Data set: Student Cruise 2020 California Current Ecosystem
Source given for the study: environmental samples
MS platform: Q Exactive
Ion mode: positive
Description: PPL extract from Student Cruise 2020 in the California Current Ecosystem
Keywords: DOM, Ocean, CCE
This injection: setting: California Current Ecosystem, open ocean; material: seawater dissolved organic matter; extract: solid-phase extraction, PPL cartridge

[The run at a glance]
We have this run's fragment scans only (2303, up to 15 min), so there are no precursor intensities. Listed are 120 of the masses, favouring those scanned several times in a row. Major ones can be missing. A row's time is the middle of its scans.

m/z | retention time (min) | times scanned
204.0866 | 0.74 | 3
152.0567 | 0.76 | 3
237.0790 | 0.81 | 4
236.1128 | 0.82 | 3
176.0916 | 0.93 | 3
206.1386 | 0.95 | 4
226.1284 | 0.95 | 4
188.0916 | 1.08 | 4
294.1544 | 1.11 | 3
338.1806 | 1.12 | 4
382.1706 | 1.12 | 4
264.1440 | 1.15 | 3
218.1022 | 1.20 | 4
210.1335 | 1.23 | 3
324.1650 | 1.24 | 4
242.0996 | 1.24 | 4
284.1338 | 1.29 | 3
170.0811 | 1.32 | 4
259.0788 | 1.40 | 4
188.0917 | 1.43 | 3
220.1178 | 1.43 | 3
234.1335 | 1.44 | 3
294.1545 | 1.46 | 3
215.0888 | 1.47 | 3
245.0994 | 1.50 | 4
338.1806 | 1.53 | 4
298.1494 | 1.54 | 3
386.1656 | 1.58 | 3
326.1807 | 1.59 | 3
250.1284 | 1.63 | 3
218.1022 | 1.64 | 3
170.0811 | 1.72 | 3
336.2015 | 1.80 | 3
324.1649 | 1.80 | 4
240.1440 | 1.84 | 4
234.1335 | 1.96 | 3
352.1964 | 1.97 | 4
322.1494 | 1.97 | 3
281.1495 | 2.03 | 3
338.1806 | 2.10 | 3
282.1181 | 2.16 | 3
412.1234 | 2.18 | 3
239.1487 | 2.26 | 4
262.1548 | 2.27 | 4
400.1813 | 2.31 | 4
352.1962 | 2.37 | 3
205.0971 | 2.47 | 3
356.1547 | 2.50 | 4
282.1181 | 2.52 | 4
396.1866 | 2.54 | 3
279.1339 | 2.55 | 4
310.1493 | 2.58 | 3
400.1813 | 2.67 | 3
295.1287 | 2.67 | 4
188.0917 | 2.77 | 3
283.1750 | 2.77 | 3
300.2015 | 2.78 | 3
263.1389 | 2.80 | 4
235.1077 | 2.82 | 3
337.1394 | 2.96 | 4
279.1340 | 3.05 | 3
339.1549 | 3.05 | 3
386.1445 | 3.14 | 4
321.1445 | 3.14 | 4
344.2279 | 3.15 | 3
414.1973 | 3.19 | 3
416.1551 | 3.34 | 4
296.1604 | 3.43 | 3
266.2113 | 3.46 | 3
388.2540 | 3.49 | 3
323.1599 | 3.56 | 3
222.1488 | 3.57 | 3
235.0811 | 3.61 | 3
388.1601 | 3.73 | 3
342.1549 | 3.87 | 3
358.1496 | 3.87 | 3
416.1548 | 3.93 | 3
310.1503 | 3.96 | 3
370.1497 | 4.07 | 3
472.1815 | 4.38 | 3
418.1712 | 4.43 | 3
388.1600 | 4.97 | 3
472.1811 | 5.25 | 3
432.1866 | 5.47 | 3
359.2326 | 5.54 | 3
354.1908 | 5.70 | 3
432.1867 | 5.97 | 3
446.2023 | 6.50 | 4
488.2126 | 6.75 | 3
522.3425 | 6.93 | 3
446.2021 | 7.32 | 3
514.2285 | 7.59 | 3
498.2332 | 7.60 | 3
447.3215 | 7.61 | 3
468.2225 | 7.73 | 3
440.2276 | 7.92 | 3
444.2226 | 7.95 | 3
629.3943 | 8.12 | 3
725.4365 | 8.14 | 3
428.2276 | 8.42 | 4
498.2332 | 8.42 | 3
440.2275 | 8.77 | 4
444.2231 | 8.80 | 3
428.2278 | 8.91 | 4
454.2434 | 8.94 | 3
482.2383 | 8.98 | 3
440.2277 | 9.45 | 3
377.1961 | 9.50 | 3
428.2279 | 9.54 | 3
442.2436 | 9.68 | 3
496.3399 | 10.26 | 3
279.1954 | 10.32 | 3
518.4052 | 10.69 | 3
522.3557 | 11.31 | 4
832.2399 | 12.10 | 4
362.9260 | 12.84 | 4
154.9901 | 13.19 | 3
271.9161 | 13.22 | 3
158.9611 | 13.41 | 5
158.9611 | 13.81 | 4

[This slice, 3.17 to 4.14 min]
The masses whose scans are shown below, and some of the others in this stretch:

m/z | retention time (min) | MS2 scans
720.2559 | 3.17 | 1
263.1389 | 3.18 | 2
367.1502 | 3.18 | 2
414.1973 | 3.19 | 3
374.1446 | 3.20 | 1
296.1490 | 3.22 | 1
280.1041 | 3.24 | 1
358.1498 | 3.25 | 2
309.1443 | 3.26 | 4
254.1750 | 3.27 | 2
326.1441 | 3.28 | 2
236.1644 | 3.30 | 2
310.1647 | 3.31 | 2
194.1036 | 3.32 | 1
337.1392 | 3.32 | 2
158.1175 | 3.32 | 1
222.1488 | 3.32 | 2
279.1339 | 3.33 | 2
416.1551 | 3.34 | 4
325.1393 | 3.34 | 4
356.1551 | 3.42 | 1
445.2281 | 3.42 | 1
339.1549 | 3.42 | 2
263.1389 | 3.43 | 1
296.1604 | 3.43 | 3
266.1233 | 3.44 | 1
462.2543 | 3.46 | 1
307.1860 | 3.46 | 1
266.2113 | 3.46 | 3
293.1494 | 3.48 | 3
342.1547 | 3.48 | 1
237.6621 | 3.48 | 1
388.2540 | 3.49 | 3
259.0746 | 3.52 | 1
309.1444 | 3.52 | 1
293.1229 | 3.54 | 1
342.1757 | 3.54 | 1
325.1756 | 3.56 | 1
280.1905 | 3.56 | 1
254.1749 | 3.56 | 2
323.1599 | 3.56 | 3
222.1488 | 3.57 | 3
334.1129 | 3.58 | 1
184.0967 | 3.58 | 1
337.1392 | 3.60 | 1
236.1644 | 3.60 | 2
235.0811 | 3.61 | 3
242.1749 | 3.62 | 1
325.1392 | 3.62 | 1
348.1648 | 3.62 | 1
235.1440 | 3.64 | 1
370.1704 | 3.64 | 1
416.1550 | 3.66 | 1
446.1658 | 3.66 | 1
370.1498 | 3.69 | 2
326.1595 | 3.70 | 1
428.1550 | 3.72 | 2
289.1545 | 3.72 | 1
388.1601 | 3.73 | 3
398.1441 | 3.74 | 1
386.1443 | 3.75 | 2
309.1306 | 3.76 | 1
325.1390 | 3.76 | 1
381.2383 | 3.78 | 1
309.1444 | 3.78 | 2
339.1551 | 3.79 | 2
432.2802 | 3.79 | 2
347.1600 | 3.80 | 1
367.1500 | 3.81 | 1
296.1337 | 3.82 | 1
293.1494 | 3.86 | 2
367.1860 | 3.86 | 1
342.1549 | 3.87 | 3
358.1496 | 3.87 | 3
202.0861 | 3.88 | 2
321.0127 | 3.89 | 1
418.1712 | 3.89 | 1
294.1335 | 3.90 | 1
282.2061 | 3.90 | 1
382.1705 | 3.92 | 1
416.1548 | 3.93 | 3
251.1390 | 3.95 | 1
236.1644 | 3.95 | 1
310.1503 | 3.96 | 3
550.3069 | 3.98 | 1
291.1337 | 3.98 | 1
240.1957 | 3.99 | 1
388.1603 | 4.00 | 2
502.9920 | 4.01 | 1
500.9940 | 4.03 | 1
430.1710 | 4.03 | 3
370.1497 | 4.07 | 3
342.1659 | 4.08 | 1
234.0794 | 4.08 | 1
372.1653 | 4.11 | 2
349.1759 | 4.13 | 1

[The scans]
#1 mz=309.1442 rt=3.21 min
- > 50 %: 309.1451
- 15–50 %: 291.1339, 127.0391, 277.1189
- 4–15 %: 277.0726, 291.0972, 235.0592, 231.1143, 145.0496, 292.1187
Composition C15H21N2O5+; not identified further. Confidence 0.99.
Peak formulas, by exact mass:
  309.1451 C15H21N2O5+ precursor
  292.1187 C15H18NO5+
  291.1339 C15H19N2O4+
  277.1189 C14H17N2O4+
  231.1143 C13H15N2O2+
  145.0496 C6H9O4+
  127.0391 C6H7O3+

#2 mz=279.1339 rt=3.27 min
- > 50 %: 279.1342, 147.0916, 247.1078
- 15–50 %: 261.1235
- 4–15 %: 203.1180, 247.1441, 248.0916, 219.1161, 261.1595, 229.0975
Composition C14H19N2O4+; not identified further. Confidence 0.99. Class: Nucleoside and nucleotide analogues.
Peak formulas, by exact mass:
  279.1342 C14H19N2O4+ precursor
  261.1235 C14H17N2O3+
  248.0916 C13H14NO4+
  247.1078 C13H15N2O3+
  229.0975 C13H13N2O2+
  203.1180 C12H15N2O+
  147.0916 C9H11N2+

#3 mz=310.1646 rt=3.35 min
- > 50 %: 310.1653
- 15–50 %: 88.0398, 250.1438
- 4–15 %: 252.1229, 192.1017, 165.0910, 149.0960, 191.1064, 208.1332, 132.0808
Composition C16H24NO5+; not identified further. Confidence 1.00.
Peak formulas, by exact mass:
  310.1653 C16H24NO5+ precursor
  252.1229 C13H18NO4+
  250.1438 C14H20NO3+
  208.1332 C12H18NO2+
  192.1017 C11H14NO2+
  191.1064 C12H15O2+
  165.0910 C10H13O2+
  149.0960 C10H13O+
  132.0808 C9H10N+
  88.0398 C3H6NO2+

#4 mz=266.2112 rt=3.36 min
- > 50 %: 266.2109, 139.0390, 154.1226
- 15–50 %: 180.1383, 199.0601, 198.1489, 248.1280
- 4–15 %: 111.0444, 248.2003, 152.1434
Composition C16H28NO2+; not identified further. Confidence 0.99.
Peak formulas, by exact mass:
  266.2109 C16H28NO2+ precursor
  198.1489 C11H20NO2+
  180.1383 C11H18NO+
  154.1226 C9H16NO+
  152.1434 C10H18N+
  111.0444 C6H7O2+

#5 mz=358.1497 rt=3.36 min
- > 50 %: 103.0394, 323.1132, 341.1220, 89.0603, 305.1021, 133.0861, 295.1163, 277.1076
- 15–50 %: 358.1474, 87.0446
Composition C16H24NO8+; not identified further. Confidence 1.00.
Peak formulas, by exact mass:
  358.1474 C16H24NO8+ precursor
  323.1132 C16H19O7+
  305.1021 C16H17O6+
  277.1076 C15H17O5+
  133.0861 C6H13O3+
  103.0394 C4H7O3+
  89.0603 C4H9O2+
  87.0446 C4H7O2+

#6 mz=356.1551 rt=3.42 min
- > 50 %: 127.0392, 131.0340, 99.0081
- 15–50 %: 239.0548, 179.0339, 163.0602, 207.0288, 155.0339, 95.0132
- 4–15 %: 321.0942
Likely formula C13H22O10 ([M+NH4]+, ion C13H26NO10+). Confidence 0.92.
Peak formulas, by exact mass:
  239.0548 C11H11O6+
  179.0339 C9H7O4+
  163.0602 C6H11O5+
  155.0339 C7H7O4+
  131.0340 C5H7O4+
  127.0392 C6H7O3+
  99.0081 C4H3O3+
  95.0132 C5H3O2+

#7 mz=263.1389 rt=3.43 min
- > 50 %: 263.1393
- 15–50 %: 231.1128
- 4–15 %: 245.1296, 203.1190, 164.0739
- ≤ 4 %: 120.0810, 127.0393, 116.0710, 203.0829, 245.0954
Composition C14H19N2O3+; not identified further. Confidence 1.00.
Peak formulas, by exact mass:
  263.1393 C14H19N2O3+ precursor
  245.1296 C14H17N2O2+
  231.1128 C13H15N2O2+
  203.1190 C12H15N2O+
  203.0829 C11H11N2O2+
  127.0393 C6H7O3+
  120.0810 C8H10N+
  116.0710 C5H10NO2+

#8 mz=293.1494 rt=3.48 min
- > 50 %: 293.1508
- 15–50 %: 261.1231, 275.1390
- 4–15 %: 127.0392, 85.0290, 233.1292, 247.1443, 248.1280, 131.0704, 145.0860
Likely formula C15H20N2O4 ([M+H]+, ion C15H21N2O4+). Confidence 0.84.
Peak formulas, by exact mass:
  293.1508 C15H21N2O4+ precursor
  275.1390 C15H19N2O3+
  248.1280 C14H18NO3+
  247.1443 C14H19N2O2+
  233.1292 C13H17N2O2+
  145.0860 C7H13O3+
  131.0704 C6H11O3+
  127.0392 C6H7O3+
  85.0290 C4H5O2+

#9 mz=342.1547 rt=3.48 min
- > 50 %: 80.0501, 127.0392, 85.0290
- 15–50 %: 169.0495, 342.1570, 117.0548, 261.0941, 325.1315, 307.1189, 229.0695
Composition C16H24NO7+; not identified further. Confidence 0.98.
Peak formulas, by exact mass:
  342.1570 C16H24NO7+ precursor
  307.1189 C16H19O6+
  169.0495 C8H9O4+
  127.0392 C6H7O3+
  117.0548 C5H9O3+
  85.0290 C4H5O2+
  80.0501 C5H6N+

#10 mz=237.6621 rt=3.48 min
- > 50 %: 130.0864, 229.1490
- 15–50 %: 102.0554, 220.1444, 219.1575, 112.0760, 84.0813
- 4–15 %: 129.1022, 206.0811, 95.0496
Formula: undetermined. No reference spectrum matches.

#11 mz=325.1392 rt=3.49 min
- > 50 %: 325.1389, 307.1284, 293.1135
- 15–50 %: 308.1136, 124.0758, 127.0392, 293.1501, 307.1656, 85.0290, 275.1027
Composition C15H21N2O6+; not identified further. Confidence 0.99.
Peak formulas, by exact mass:
  325.1389 C15H21N2O6+ precursor
  308.1136 C15H18NO6+
  293.1135 C14H17N2O5+
  275.1027 C14H15N2O4+
  127.0392 C6H7O3+
  124.0758 C7H10NO+
  85.0290 C4H5O2+

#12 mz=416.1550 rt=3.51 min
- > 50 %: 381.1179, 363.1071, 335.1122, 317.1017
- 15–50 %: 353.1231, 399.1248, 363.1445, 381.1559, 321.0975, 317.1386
Likely formula C18H22O10 ([M+NH4]+, ion C18H26NO10+).

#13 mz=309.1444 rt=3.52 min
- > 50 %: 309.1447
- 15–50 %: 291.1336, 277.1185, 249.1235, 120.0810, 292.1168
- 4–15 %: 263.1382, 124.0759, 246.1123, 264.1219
Composition C15H21N2O5+; not identified further. Confidence 0.99.
Peak formulas, by exact mass:
  309.1447 C15H21N2O5+ precursor
  277.1185 C14H17N2O4+
  249.1235 C13H17N2O3+
  246.1123 C14H16NO3+
  124.0759 C7H10NO+
  120.0810 C8H10N+

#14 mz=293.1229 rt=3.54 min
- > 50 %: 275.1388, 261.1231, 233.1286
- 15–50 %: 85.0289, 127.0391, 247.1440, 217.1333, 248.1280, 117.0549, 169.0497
Ion formula probably C12H21O8+. This spectrum alone may not be enough to confirm it.

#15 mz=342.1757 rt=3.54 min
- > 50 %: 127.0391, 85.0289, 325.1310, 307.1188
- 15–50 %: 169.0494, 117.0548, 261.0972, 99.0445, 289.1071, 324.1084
Ion formula probably C13H28NO9+. This spectrum alone may not be enough to confirm it. Confidence 0.57.
Candidates for C13H24O9 [M+NH4]+, with the chance of each:
  COC(=O)COCCOCCOCCOCCOCC(=O)O, p=0.26
  not listed, p=0.74
Peak formulas, by exact mass:
  261.0972 C11H17O7+
  169.0494 C8H9O4+
  127.0391 C6H7O3+
  117.0548 C5H9O3+
  99.0445 C5H7O2+
  85.0289 C4H5O2+

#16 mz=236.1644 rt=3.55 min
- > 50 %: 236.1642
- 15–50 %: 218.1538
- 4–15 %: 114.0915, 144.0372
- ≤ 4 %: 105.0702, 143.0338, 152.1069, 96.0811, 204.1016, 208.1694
Composition C14H22NO2+; not identified further. Confidence 0.98.
Peak formulas, by exact mass:
  236.1642 C14H22NO2+ precursor
  218.1538 C14H20NO+
  208.1694 C13H22NO+
  152.1069 C9H14NO+
  114.0915 C6H12NO+
  105.0702 C8H9+
  96.0811 C6H10N+

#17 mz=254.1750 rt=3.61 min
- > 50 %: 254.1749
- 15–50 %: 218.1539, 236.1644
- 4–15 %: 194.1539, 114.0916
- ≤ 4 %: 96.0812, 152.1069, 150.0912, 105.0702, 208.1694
Likely formula C14H23NO3 ([M+H]+, ion C14H24NO3+). Confidence 0.85.
Peak formulas, by exact mass:
  254.1749 C14H24NO3+ precursor
  236.1644 C14H22NO2+
  218.1539 C14H20NO+
  208.1694 C13H22NO+
  194.1539 C12H20NO+
  152.1069 C9H14NO+
  150.0912 C9H12NO+
  114.0916 C6H12NO+
  105.0702 C8H9+
  96.0812 C6H10N+

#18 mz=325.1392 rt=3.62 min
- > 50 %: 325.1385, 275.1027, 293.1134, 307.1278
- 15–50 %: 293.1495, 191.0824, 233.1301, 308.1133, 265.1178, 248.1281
Likely formula C15H20N2O6 ([M+H]+, ion C15H21N2O6+). A better scan would help confirm this. Confidence 0.80.
Peak formulas, by exact mass:
  325.1385 C15H21N2O6+ precursor
  308.1133 C15H18NO6+
  293.1134 C14H17N2O5+
  275.1027 C14H15N2O4+
  248.1281 C14H18NO3+
  233.1301 C13H17N2O2+
  191.0824 C10H11N2O2+

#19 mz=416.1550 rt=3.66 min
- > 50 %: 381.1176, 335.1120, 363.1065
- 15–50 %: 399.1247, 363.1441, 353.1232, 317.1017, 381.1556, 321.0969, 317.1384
Likely formula C18H22O10 ([M+NH4]+, ion C18H26NO10+).

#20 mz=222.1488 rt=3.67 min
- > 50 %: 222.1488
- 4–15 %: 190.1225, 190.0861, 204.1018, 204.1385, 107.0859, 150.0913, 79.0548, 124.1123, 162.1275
Ion formula probably C13H20NO2+. Confidence 0.89.
Peak formulas, by exact mass:
  222.1488 C13H20NO2+ precursor
  204.1385 C13H18NO+
  190.1225 C12H16NO+
  162.1275 C11H16N+
  150.0913 C9H12NO+
  124.1123 C8H14N+
  107.0859 C8H11+
  79.0548 C6H7+

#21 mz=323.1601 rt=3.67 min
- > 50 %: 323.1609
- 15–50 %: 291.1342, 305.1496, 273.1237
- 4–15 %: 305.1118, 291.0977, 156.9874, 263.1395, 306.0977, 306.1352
Ion formula probably C16H23N2O5+. Confidence 0.81.
Peak formulas, by exact mass:
  323.1609 C16H23N2O5+ precursor
  306.1352 C16H20NO5+
  305.1496 C16H21N2O4+
  291.1342 C15H19N2O4+
  273.1237 C15H17N2O3+
  263.1395 C14H19N2O3+

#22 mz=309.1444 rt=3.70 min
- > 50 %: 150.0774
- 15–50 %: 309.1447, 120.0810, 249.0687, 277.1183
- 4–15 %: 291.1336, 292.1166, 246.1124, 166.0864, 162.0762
Ion formula probably C15H21N2O5+. Confidence 0.55.
Candidates for C15H20N2O5 [M+H]+, with the chance of each:
  NC(Cc1ccccc1)C(=O)NC(CCCC(=O)O)C(=O)O (in silico), p=0.10
  not listed, p=0.90
Peak formulas, by exact mass:
  309.1447 C15H21N2O5+ precursor
  277.1183 C14H17N2O4+
  246.1124 C14H16NO3+
  166.0864 C9H12NO2+
  162.0762 C6H12NO4+
  150.0774 C5H12NO4+
  120.0810 C8H10N+

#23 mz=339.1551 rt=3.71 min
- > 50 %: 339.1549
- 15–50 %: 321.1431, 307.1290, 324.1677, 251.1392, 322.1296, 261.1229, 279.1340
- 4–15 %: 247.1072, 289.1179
Composition C16H23N2O6+; not identified further. A better scan would help confirm this. Confidence 0.92.
Candidates for C16H22N2O6 [M+H]+, with the chance of each:
  Pyriferine b, C=C1CCC(OC)C(=O)C1=C(O)C1(C)NC(=O)CCC(N)C(=O)O1, p=0.11
  not listed, p=0.89
Peak formulas, by exact mass:
  339.1549 C16H23N2O6+ precursor
  322.1296 C16H20NO6+
  307.1290 C15H19N2O5+
  279.1340 C14H19N2O4+
  251.1392 C13H19N2O3+

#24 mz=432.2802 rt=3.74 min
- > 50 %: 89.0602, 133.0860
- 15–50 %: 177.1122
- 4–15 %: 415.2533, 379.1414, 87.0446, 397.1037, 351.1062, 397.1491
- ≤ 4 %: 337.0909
[M+NH4]+ of C18H38O10, probably Nonaethylene glycol, OCCOCCOCCOCCOCCOCCOCCOCCOCCO. Confidence 0.84. Class: Organooxygen compounds.
Candidates for C18H38O10 [M+NH4]+, with the chance of each:
  Nonaethylene glycol, OCCOCCOCCOCCOCCOCCOCCOCCOCCO, p=0.84
  not listed, p=0.16
Peak formulas, by exact mass:
  177.1122 C8H17O4+
  133.0860 C6H13O3+
  89.0602 C4H9O2+
  87.0446 C4H7O2+

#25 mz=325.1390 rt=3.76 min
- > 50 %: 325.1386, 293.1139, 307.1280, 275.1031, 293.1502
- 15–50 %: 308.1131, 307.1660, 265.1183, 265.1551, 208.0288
Likely Quinoxalinedione + 2Methyl +, Cc1cc2[nH]c(=O)c(=O)n(CC(O)C(O)C(O)CO)c2cc1C or a close isomer (C15H20N2O6, [M+H]+). A better scan would help confirm this. Confidence 0.72.
Candidates for C15H20N2O6 [M+H]+, with the chance of each:
  Quinoxalinedione + 2Methyl +, Cc1cc2[nH]c(=O)c(=O)n(CC(O)C(O)C(O)CO)c2cc1C, p=0.25
  not listed, p=0.75
Peak formulas, by exact mass:
  325.1386 C15H21N2O6+ precursor
  308.1131 C15H18NO6+
  293.1139 C14H17N2O5+
  275.1031 C14H15N2O4+
  265.1183 C13H17N2O4+

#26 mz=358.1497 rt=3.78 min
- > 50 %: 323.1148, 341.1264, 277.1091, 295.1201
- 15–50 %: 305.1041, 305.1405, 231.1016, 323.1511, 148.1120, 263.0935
Composition C16H24NO8+; not identified further.

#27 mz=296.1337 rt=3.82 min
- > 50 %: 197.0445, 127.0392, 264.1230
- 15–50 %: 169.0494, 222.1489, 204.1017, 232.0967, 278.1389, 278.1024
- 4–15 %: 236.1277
Likely formula C11H18O8 ([M+NH4]+, ion C11H22NO8+). Confidence 0.73.
Peak formulas, by exact mass:
  197.0445 C9H9O5+
  169.0494 C8H9O4+
  127.0392 C6H7O3+

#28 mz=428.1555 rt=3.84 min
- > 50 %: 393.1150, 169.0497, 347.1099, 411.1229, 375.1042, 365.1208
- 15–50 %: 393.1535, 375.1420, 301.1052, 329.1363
Composition C19H26NO10+; not identified further. A better scan would help confirm this.

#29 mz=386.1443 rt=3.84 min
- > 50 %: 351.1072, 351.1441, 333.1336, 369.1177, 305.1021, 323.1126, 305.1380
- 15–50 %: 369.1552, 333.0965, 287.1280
Likely formula C17H20O9 ([M+NH4]+, ion C17H24NO9+).

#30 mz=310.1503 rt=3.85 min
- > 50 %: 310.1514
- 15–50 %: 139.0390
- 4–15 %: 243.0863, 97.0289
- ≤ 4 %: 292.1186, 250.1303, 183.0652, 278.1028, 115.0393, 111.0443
Likely formula C12H20O8 ([M+NH4]+, ion C12H24NO8+). A better scan would help confirm this. Confidence 0.83.
Peak formulas, by exact mass:
  310.1514 C12H24NO8+ precursor
  243.0863 C11H15O6+
  183.0652 C9H11O4+
  139.0390 C7H7O3+
  115.0393 C5H7O3+
  111.0443 C6H7O2+
  97.0289 C5H5O2+

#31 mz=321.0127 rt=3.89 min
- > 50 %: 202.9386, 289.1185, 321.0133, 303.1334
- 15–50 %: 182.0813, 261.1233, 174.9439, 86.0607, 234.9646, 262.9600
By mass alone: 86.0607 C4H8NO+. Formula: undetermined. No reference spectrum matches.

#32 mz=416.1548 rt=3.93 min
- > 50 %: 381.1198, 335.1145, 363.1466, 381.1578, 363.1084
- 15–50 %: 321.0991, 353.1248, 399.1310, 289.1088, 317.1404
Likely formula C18H22O10 ([M+NH4]+, ion C18H26NO10+).

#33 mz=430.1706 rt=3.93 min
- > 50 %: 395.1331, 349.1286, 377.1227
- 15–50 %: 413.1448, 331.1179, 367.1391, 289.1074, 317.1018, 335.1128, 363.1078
Likely formula C19H24O10 ([M+NH4]+, ion C19H28NO10+). Confidence 0.97.
Peak formulas, by exact mass:
  413.1448 C19H25O10+
  367.1391 C18H23O8+
  363.1078 C18H19O8+
  349.1286 C18H21O7+
  335.1128 C17H19O7+
  331.1179 C18H19O6+
  289.1074 C16H17O5+

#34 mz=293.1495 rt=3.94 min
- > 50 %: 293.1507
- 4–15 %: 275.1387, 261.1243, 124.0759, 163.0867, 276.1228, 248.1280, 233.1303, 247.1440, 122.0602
Likely formula C15H20N2O4 ([M+H]+, ion C15H21N2O4+). Confidence 0.70.
Candidates for C15H20N2O4 [M+H]+, with the chance of each:
  Epiderstatin, CC1CC(C)C(O)=NC1=CC(=O)CC1CC(=O)N=C(O)C1, p=0.06
  Bripiodionen, CC(C)C1OC(=C2C(=O)C(CC(N)=O)N=C2O)C=CC1C, p=0.04
  not listed, p=0.90
Peak formulas, by exact mass:
  293.1507 C15H21N2O4+ precursor
  276.1228 C15H18NO4+
  261.1243 C14H17N2O3+
  248.1280 C14H18NO3+
  247.1440 C14H19N2O2+
  163.0867 C9H11N2O+
  124.0759 C7H10NO+
  122.0602 C7H8NO+

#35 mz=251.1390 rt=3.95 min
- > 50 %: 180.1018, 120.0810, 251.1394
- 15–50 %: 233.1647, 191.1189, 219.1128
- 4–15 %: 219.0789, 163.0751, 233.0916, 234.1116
[M+H]+ of C13H18N2O3; a weak lead is COC(=O)C(Cc1ccccc1)NC(=O)C(C)N or something close to it. Confidence 0.61. Class: Carboxylic acids and derivatives.
Peak formulas, by exact mass:
  251.1394 C13H19N2O3+ precursor
  219.1128 C12H15N2O2+
  191.1189 C11H15N2O+
  180.1018 C10H14NO2+
  163.0751 C10H11O2+
  120.0810 C8H10N+

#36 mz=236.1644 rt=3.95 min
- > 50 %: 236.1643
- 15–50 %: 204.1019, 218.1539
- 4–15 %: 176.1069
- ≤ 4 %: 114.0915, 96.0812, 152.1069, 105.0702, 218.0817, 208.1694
Composition C14H22NO2+; not identified further. Confidence 1.00.
Peak formulas, by exact mass:
  236.1643 C14H22NO2+ precursor
  218.1539 C14H20NO+
  208.1694 C13H22NO+
  176.1069 C11H14NO+
  152.1069 C9H14NO+
  114.0915 C6H12NO+
  105.0702 C8H9+
  96.0812 C6H10N+

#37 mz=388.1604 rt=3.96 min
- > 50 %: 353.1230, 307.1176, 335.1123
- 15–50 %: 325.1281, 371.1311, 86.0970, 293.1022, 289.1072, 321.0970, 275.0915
By mass alone: 86.0970 C5H12N+. Commonly read as 86.0970 (leucine or isoleucine immonium), though other structures fit. Formula: undetermined. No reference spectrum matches.

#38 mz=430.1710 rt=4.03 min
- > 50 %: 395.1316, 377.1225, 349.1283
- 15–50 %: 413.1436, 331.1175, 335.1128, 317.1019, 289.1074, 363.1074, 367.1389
Likely formula C19H24O10 ([M+NH4]+, ion C19H28NO10+). Confidence 0.95.
Peak formulas, by exact mass:
  367.1389 C18H23O8+
  363.1074 C18H19O8+
  349.1283 C18H21O7+
  335.1128 C17H19O7+
  317.1019 C17H17O6+
  289.1074 C16H17O5+

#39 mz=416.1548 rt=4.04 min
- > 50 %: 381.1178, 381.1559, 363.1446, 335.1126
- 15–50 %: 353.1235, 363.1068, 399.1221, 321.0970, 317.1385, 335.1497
Likely formula C18H22O10 ([M+NH4]+, ion C18H26NO10+). Confidence 0.98.
Peak formulas, by exact mass:
  353.1235 C17H21O8+
  335.1126 C17H19O7+
  321.0970 C16H17O7+

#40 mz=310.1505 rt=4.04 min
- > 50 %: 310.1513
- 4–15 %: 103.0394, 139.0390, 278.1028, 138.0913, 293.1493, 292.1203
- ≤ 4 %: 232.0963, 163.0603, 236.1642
Ion formula probably C12H24NO8+. A better scan would help confirm this. Confidence 0.75.
Peak formulas, by exact mass:
  310.1513 C12H24NO8+ precursor
  163.0603 C6H11O5+
  139.0390 C7H7O3+
  103.0394 C4H7O3+

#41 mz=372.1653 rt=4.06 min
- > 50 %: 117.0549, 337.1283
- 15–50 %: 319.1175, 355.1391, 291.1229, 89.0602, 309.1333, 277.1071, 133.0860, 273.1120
Likely formula C17H22O8 ([M+NH4]+, ion C17H26NO8+). Confidence 0.86.
Peak formulas, by exact mass:
  355.1391 C17H23O8+
  337.1283 C17H21O7+
  309.1333 C16H21O6+
  291.1229 C16H19O5+
  277.1071 C15H17O5+
  273.1120 C16H17O4+
  133.0860 C6H13O3+
  117.0549 C5H9O3+
  89.0602 C4H9O2+

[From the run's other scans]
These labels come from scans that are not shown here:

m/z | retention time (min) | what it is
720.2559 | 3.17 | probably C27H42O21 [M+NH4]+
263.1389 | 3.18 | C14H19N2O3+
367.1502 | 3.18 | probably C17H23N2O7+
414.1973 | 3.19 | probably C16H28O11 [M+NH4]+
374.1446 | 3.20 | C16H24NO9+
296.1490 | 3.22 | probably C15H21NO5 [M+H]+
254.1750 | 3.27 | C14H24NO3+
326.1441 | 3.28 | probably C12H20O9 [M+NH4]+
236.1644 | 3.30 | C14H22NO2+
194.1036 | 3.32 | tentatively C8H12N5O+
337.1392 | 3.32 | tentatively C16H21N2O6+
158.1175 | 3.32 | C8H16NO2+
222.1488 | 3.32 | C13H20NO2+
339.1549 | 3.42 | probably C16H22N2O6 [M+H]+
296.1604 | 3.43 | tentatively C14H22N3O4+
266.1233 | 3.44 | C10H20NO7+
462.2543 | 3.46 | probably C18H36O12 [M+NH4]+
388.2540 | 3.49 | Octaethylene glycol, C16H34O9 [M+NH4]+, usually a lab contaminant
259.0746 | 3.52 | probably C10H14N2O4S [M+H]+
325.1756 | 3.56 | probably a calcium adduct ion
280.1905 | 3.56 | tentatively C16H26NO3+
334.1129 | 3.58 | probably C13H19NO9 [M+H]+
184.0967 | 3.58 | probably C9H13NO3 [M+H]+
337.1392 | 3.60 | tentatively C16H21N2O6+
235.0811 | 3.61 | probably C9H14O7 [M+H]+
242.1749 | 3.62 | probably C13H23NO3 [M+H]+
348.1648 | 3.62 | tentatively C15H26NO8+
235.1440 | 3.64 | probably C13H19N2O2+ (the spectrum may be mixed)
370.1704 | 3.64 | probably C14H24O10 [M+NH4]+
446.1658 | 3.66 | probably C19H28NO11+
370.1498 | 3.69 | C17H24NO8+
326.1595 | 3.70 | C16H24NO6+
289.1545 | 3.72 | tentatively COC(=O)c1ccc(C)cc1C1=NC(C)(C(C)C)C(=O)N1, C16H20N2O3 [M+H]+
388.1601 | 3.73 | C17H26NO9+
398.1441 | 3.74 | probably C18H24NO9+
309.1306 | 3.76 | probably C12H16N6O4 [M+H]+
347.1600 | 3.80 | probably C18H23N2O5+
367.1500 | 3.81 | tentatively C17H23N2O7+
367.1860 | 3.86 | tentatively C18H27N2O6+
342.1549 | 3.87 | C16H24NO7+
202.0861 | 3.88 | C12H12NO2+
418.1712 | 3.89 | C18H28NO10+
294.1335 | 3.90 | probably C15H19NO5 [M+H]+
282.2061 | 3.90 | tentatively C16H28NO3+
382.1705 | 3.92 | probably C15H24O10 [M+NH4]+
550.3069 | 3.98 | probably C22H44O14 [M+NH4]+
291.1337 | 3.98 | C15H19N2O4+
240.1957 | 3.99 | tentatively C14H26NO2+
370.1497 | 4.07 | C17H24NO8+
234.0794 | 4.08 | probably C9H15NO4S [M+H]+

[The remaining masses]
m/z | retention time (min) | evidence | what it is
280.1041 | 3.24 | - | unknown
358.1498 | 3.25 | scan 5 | C16H24NO8+
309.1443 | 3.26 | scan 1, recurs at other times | C15H21N2O5+ (perhaps background, or a peak's tail)
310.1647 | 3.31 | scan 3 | C16H24NO5+
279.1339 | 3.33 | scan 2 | C14H19N2O4+
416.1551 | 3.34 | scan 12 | probably C18H22O10 [M+NH4]+
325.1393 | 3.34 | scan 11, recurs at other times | C15H21N2O6+ (perhaps background, or a peak's tail)
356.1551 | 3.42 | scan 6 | probably C13H22O10 [M+NH4]+
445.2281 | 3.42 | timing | probably [M+H]+ of the molecule that gives 462.2543 (C18H36O12)
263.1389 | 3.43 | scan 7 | C14H19N2O3+
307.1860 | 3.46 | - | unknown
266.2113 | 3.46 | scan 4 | C16H28NO2+
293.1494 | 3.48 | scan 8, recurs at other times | probably C15H20N2O4 [M+H]+ (perhaps background, or a peak's tail)
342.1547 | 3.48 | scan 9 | C16H24NO7+
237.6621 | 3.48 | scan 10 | unknown
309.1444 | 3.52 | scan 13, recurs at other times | C15H21N2O5+ (perhaps background, or a peak's tail)
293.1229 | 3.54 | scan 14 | tentatively C12H21O8+
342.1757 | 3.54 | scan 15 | tentatively C13H28NO9+
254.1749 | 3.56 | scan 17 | probably C14H23NO3 [M+H]+
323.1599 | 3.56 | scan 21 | tentatively C16H23N2O5+
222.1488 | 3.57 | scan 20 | tentatively C13H20NO2+
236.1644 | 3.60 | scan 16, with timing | probably [M+H-H2O]+ of the molecule that gives 254.1749 (C14H23NO3)
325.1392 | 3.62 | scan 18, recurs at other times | probably C15H20N2O6 [M+H]+ (perhaps background, or a peak's tail)
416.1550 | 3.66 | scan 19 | probably C18H22O10 [M+NH4]+
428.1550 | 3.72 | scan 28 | probably C19H26NO10+
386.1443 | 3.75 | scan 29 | probably C17H20O9 [M+NH4]+
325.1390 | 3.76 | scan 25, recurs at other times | likely Quinoxalinedione + 2Methyl + or an isomer, C15H20N2O6 [M+H]+ (perhaps background, or a peak's tail)
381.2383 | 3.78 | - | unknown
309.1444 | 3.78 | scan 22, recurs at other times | tentatively C15H21N2O5+ (perhaps background, or a peak's tail)
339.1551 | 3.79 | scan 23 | probably C16H23N2O6+
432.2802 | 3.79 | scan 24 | likely Nonaethylene glycol, C18H38O10 [M+NH4]+, usually a lab contaminant
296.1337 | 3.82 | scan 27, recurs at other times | probably C11H18O8 [M+NH4]+ (perhaps background, or a peak's tail)
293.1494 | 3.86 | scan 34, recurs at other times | probably C15H20N2O4 [M+H]+ (perhaps background, or a peak's tail)
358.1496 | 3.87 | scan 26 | probably C16H24NO8+
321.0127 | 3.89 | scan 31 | unknown
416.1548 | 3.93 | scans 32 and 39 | probably C18H22O10 [M+NH4]+
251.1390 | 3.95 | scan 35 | tentatively COC(=O)C(Cc1ccccc1)NC(=O)C(C)N or an isomer, C13H18N2O3 [M+H]+
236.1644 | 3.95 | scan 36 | C14H22NO2+
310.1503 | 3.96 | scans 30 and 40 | probably C12H20O8 [M+NH4]+
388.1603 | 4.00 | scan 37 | unknown
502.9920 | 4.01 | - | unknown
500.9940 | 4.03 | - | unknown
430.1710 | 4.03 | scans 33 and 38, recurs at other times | probably C19H24O10 [M+NH4]+ (perhaps background, or a peak's tail)
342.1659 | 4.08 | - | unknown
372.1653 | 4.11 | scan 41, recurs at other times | probably C17H22O8 [M+NH4]+ (perhaps background, or a peak's tail)
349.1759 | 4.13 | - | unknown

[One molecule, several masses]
- At 3.46 min, 2 masses probably come from one molecule, C18H36O12: 462.2543 [M+NH4]+ and 445.2281 [M+H]+.
- At 3.56 min, 2 masses probably come from one molecule, C14H23NO3: 254.1749 [M+H]+ and 236.1644 [M+H-H2O]+.